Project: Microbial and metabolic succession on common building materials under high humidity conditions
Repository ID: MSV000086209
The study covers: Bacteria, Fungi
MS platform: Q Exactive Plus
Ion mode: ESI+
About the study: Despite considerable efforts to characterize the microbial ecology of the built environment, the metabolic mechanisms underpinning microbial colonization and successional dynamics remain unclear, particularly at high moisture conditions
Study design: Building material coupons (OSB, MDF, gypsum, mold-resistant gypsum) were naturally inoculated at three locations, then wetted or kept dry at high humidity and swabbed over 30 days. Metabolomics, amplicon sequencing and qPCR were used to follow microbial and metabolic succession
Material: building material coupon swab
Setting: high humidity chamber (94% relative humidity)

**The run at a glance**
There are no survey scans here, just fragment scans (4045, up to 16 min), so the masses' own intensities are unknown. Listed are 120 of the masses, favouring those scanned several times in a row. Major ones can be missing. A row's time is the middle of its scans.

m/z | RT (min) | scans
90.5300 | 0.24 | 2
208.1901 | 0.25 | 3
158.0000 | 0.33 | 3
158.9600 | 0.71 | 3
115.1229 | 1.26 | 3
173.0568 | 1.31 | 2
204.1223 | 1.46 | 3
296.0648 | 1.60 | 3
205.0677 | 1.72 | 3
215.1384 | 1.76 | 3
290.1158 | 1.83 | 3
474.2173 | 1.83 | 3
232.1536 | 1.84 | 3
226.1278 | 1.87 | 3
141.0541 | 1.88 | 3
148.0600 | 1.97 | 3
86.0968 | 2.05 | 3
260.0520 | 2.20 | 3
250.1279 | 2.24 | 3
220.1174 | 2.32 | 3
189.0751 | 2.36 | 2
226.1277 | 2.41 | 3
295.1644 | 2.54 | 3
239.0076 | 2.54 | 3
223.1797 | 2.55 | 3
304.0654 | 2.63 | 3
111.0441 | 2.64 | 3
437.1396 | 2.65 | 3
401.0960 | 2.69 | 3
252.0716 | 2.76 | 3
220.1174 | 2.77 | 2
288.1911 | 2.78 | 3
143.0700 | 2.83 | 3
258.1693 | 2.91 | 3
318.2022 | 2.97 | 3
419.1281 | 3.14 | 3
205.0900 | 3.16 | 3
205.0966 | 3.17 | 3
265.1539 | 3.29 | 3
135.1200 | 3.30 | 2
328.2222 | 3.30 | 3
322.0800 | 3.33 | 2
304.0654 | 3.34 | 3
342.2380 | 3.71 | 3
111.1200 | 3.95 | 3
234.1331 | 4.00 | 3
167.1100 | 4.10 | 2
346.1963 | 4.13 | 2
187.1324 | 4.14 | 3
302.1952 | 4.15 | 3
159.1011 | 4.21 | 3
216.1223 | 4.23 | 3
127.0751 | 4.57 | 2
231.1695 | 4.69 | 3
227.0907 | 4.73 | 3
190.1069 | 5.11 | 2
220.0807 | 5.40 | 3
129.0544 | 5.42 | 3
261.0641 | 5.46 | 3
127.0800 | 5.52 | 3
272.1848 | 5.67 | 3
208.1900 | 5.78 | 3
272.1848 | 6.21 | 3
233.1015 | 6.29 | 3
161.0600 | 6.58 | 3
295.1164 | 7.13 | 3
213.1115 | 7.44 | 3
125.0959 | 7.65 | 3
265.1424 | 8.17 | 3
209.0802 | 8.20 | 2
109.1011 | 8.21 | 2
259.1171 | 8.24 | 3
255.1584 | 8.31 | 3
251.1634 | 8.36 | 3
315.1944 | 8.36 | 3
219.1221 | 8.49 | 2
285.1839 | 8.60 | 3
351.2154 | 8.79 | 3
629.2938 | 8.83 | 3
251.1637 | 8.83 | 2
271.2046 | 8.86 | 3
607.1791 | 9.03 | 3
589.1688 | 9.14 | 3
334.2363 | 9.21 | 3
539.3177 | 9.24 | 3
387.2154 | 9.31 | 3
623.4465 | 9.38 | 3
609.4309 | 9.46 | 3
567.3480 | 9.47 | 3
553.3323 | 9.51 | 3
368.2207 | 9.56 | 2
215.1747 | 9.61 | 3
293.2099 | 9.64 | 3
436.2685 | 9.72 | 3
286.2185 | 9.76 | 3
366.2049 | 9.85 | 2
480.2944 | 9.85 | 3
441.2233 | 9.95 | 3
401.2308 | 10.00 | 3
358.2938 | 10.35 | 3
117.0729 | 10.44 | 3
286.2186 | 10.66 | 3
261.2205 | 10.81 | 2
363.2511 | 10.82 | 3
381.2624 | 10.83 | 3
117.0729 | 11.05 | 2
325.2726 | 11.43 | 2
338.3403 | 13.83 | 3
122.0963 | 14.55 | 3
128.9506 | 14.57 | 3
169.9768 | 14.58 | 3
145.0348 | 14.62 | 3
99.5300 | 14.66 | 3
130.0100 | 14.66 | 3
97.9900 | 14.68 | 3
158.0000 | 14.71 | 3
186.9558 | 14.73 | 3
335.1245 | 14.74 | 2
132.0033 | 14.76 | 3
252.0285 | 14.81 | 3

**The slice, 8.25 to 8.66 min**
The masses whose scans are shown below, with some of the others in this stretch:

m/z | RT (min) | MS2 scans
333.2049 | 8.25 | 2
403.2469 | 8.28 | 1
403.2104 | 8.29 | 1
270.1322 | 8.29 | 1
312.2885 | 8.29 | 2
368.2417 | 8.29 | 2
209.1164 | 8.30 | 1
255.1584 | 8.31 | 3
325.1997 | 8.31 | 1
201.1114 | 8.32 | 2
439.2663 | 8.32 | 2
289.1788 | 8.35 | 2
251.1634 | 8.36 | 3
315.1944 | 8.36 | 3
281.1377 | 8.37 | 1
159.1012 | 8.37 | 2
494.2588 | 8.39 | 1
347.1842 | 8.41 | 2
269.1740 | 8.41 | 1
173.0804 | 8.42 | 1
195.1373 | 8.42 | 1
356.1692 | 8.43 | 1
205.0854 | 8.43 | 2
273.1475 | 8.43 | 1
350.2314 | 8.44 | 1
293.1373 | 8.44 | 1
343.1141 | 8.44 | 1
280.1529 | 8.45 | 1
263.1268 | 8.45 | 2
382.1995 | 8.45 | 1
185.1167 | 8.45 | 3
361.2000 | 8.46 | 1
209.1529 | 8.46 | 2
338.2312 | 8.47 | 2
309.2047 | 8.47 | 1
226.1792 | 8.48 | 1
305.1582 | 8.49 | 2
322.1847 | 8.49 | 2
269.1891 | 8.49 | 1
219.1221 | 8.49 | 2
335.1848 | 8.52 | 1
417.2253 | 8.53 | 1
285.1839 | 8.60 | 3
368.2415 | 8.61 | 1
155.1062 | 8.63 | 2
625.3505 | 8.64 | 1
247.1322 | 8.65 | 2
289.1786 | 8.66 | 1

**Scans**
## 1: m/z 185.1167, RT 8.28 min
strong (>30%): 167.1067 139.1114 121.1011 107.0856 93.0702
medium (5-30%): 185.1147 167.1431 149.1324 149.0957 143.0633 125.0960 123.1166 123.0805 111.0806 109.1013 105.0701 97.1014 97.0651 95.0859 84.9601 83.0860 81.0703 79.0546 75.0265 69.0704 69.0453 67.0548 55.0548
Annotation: Ion formula C10H17O3+; adduct and structure open.

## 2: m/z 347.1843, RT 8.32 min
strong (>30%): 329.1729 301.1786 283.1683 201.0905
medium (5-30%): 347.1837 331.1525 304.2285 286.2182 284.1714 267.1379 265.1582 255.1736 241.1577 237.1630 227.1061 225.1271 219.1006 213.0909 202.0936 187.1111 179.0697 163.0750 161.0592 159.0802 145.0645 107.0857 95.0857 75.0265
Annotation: Ion formula C20H27O5+; adduct and structure open. Likely class: Prenol lipids.

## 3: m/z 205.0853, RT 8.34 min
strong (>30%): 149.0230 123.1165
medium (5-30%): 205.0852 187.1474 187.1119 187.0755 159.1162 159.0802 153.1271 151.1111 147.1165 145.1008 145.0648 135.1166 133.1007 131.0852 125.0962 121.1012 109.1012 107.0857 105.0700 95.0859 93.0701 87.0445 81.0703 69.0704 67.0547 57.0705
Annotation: Ion formula C12H13O3+; adduct and structure open.
Structure candidates for C12H14O4 [M+H-H2O]+, most likely first: Monobutyl phthalate, CCCCOC(=O)c1ccccc1C(=O)O, p=0.14; none of these, p=0.86

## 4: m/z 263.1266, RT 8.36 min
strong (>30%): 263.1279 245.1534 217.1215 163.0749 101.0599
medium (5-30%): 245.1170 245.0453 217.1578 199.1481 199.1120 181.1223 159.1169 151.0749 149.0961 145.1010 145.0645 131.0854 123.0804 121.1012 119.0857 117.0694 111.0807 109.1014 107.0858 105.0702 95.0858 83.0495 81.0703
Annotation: Ion formula C15H19O4+; adduct and structure open. May be an in-source fragment.

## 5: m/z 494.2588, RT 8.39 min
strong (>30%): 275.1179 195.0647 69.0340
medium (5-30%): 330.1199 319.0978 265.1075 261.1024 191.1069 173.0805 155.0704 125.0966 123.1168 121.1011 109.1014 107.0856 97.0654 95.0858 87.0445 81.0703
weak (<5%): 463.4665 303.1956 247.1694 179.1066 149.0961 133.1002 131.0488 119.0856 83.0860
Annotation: Low-mass fragments fit 155.0704 C8H11O3+, 109.1014 C8H13+, 87.0445 C4H7O2+, 81.0703 C6H9+, 69.0340 C4H5O+.

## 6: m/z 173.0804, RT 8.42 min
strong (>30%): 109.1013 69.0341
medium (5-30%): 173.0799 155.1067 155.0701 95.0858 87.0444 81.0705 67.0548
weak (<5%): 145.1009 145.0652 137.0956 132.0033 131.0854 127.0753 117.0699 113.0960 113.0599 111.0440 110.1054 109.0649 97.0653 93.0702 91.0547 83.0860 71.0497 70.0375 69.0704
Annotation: Ion formula C8H13O4+; adduct and structure open.

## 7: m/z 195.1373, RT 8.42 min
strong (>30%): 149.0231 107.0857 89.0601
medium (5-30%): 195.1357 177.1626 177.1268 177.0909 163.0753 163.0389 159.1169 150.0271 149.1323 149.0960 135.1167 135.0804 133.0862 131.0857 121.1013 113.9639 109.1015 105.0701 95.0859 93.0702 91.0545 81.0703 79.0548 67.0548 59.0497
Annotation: Neutral losses: H2O to 177.1268, CH2O2 to 149.1323, C2H6O to 149.0960, C2H4O2 to 135.1167. Ion formula C12H19O2+; adduct and structure open.

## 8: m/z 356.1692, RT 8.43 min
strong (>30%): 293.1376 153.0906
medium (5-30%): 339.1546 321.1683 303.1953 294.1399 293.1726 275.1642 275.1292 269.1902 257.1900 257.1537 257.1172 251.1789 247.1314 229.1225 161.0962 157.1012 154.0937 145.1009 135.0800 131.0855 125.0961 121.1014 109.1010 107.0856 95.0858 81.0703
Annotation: Neutral losses: C8H13NO5 to 153.0906. Likely formula C17H22O7 ([M+NH4]+, ion C17H26NO7+).

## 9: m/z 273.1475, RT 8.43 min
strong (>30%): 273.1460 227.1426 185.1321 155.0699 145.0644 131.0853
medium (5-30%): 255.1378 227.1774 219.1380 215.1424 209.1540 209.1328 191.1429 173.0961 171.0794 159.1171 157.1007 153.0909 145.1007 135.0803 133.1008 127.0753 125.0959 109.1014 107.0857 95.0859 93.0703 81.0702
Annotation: Ion formula C17H21O3+; adduct and structure open.

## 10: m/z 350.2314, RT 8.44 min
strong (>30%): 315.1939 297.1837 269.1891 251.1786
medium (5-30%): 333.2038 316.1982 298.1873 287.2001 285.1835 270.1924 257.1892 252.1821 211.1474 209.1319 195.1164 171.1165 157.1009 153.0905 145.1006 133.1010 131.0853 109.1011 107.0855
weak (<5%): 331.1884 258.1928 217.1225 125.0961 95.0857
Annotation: [M+NH4]+ of C20H28O4; a weak lead is CC(C)(O)c1ccc2c(c1)C(O)CC1C(C)(C(=O)O)CCCC21C or something close to it.
Structure candidates for C20H28O4 [M+NH4]+, most likely first: CC(C)(O)c1ccc2c(c1)C(O)CC1C(C)(C(=O)O)CCCC21C, p=0.19; CC(CO)c1ccc2c(c1)C(O)CC1C(C)(C(=O)O)CCCC21C, p=0.05; 1beta,7beta-Dihydroxydehydroabietic acid, CC(C)c1ccc2c(c1)C(O)CC1C(C)(C(=O)O)CCC(O)C21C, p=0.03; none of these, p=0.73

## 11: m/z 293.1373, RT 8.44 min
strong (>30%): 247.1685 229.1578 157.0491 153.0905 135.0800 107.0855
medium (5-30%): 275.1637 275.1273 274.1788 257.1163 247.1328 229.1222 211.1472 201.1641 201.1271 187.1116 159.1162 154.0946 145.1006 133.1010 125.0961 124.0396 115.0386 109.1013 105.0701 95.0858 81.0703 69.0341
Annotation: Ion formula C16H21O5+; adduct and structure open.

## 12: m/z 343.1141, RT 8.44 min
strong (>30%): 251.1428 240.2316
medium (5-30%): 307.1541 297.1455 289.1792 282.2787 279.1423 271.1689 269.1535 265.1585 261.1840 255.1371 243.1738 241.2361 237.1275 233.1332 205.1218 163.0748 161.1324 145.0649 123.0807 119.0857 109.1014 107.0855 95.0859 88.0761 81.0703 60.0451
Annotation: Ion formula probably C14H24KO7+. Another ion of the same compound would help confirm this. Much of the strong signal is not assigned to this ion.

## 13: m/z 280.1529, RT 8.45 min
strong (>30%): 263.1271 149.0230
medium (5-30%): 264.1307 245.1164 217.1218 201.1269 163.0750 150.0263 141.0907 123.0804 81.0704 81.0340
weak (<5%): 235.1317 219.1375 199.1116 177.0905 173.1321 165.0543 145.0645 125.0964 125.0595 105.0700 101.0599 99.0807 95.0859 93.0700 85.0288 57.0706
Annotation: Likely formula C15H18O4 ([M+NH4]+, ion C15H22NO4+).

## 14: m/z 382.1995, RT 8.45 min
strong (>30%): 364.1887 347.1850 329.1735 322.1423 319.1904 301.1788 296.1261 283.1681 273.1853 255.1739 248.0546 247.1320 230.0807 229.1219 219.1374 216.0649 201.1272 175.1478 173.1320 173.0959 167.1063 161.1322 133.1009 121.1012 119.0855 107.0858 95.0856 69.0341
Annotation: Low-mass fragments fit 173.1320 C13H17+, 133.1009 C10H13+, 121.1012 C9H13+, 107.0858 C8H11+, 69.0341 C4H5O+.

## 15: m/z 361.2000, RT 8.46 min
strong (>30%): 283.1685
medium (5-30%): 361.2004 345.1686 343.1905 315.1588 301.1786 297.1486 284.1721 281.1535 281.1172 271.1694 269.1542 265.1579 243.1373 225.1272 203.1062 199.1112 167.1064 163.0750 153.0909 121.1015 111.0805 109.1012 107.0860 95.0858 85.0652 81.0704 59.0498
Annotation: Ion formula C21H29O5+; adduct and structure open.

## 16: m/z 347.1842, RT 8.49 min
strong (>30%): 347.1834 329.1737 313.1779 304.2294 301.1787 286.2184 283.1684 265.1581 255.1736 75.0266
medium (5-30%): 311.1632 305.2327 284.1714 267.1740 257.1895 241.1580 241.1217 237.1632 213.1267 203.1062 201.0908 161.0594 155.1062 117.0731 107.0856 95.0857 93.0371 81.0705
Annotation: Neutral losses: H2O to 329.1737, 2 H2O to 311.1632, CH2O2 to 301.1787, CH2O2 + H2O to 283.1684. Ion formula probably C20H27O5+.

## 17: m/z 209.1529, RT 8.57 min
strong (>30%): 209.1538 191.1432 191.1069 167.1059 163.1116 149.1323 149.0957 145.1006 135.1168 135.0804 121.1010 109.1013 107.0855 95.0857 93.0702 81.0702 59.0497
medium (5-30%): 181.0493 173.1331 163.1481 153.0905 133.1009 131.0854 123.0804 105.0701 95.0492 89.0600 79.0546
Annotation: Ion formula C13H21O2+; adduct and structure open.

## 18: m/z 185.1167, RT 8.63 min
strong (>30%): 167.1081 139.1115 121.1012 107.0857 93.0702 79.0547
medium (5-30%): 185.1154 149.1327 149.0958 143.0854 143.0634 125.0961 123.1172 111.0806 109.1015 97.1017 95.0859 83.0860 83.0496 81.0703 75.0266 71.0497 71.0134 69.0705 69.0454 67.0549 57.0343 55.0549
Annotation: Likely formula C10H16O3 ([M+H]+, ion C10H17O3+).

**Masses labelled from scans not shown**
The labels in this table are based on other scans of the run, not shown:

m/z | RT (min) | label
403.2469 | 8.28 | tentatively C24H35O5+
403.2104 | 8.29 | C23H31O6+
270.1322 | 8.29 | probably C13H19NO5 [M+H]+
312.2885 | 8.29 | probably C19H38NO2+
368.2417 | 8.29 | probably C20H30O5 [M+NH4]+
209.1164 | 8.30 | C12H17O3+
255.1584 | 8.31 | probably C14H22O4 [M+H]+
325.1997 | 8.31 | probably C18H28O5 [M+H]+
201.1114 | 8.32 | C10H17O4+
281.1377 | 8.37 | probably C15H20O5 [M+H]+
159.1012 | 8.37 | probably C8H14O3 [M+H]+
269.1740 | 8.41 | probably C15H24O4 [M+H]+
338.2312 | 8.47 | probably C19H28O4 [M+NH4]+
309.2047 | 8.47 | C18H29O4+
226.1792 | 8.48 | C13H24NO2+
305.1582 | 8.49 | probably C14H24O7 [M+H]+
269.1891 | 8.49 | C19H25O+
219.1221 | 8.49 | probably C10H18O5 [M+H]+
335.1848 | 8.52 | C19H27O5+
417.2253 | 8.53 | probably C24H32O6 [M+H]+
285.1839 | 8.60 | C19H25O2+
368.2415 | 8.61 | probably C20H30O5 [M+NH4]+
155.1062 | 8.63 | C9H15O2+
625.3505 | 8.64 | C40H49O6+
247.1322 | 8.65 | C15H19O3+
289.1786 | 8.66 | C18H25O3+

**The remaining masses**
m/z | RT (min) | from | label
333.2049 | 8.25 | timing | probably [M+H-H2O]+ of the molecule that gives 368.2417 (C20H30O5)
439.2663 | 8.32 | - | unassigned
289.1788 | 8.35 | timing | probably [M+H-2H2O]+ of the molecule that gives 325.1997 (C18H28O5)
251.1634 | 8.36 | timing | probably [M+H-H2O]+ of the molecule that gives 269.1740 (C15H24O4)
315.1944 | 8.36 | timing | probably [M+H-H2O]+ of the molecule that gives 350.2314 (C20H28O4)
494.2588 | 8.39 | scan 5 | unassigned
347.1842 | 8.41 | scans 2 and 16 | C20H27O5+
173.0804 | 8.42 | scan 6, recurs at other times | C8H13O4+ (perhaps background, or a peak's tail)
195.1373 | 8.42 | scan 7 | C12H19O2+
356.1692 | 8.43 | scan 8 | probably C17H22O7 [M+NH4]+
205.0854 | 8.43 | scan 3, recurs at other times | C12H13O3+ (perhaps background, or a peak's tail)
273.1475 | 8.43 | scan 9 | C17H21O3+
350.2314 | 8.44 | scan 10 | tentatively CC(C)(O)c1ccc2c(c1)C(O)CC1C(C)(C(=O)O)CCCC21C or an isomer, C20H28O4 [M+NH4]+
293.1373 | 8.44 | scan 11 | C16H21O5+
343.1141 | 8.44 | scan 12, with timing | probably [M+K]+ of the molecule that gives 305.1582 (C14H24O7)
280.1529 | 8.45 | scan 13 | probably C15H18O4 [M+NH4]+
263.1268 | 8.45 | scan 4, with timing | probably [M+H]+ of the molecule that gives 280.1529 (C15H18O4)
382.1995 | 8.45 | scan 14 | unassigned
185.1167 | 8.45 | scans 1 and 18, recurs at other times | probably C10H16O3 [M+H]+ (perhaps background, or a peak's tail)
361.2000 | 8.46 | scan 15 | C21H29O5+
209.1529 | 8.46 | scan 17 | C13H21O2+
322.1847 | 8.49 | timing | probably [M+NH4]+ of the molecule that gives 305.1582 (C14H24O7)

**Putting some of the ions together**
- At 8.29 min, 2 masses probably come from one molecule, C20H30O5: 368.2417 [M+NH4]+ and 333.2049 [M+H-H2O]+.
- At 8.31 min, 2 masses probably come from one molecule, C18H28O5: 325.1997 [M+H]+ and 289.1788 [M+H-2H2O]+.
- At 8.41 min, 2 masses probably come from one molecule, C15H24O4: 269.1740 [M+H]+ and 251.1634 [M+H-H2O]+.
- At 8.44 min, 2 masses probably come from one molecule, tentatively CC(C)(O)c1ccc2c(c1)C(O)CC1C(C)(C(=O)O)CCCC21C or an isomer (C20H28O4): 350.2314 [M+NH4]+ and 315.1944 [M+H-H2O]+.
- At 8.45 min, 2 masses probably come from one molecule, C15H18O4: 280.1529 [M+NH4]+ and 263.1268 [M+H]+.
- At 8.49 min, 3 masses probably come from one molecule, C14H24O7: 305.1582 [M+H]+, 322.1847 [M+NH4]+ and 343.1141 [M+K]+.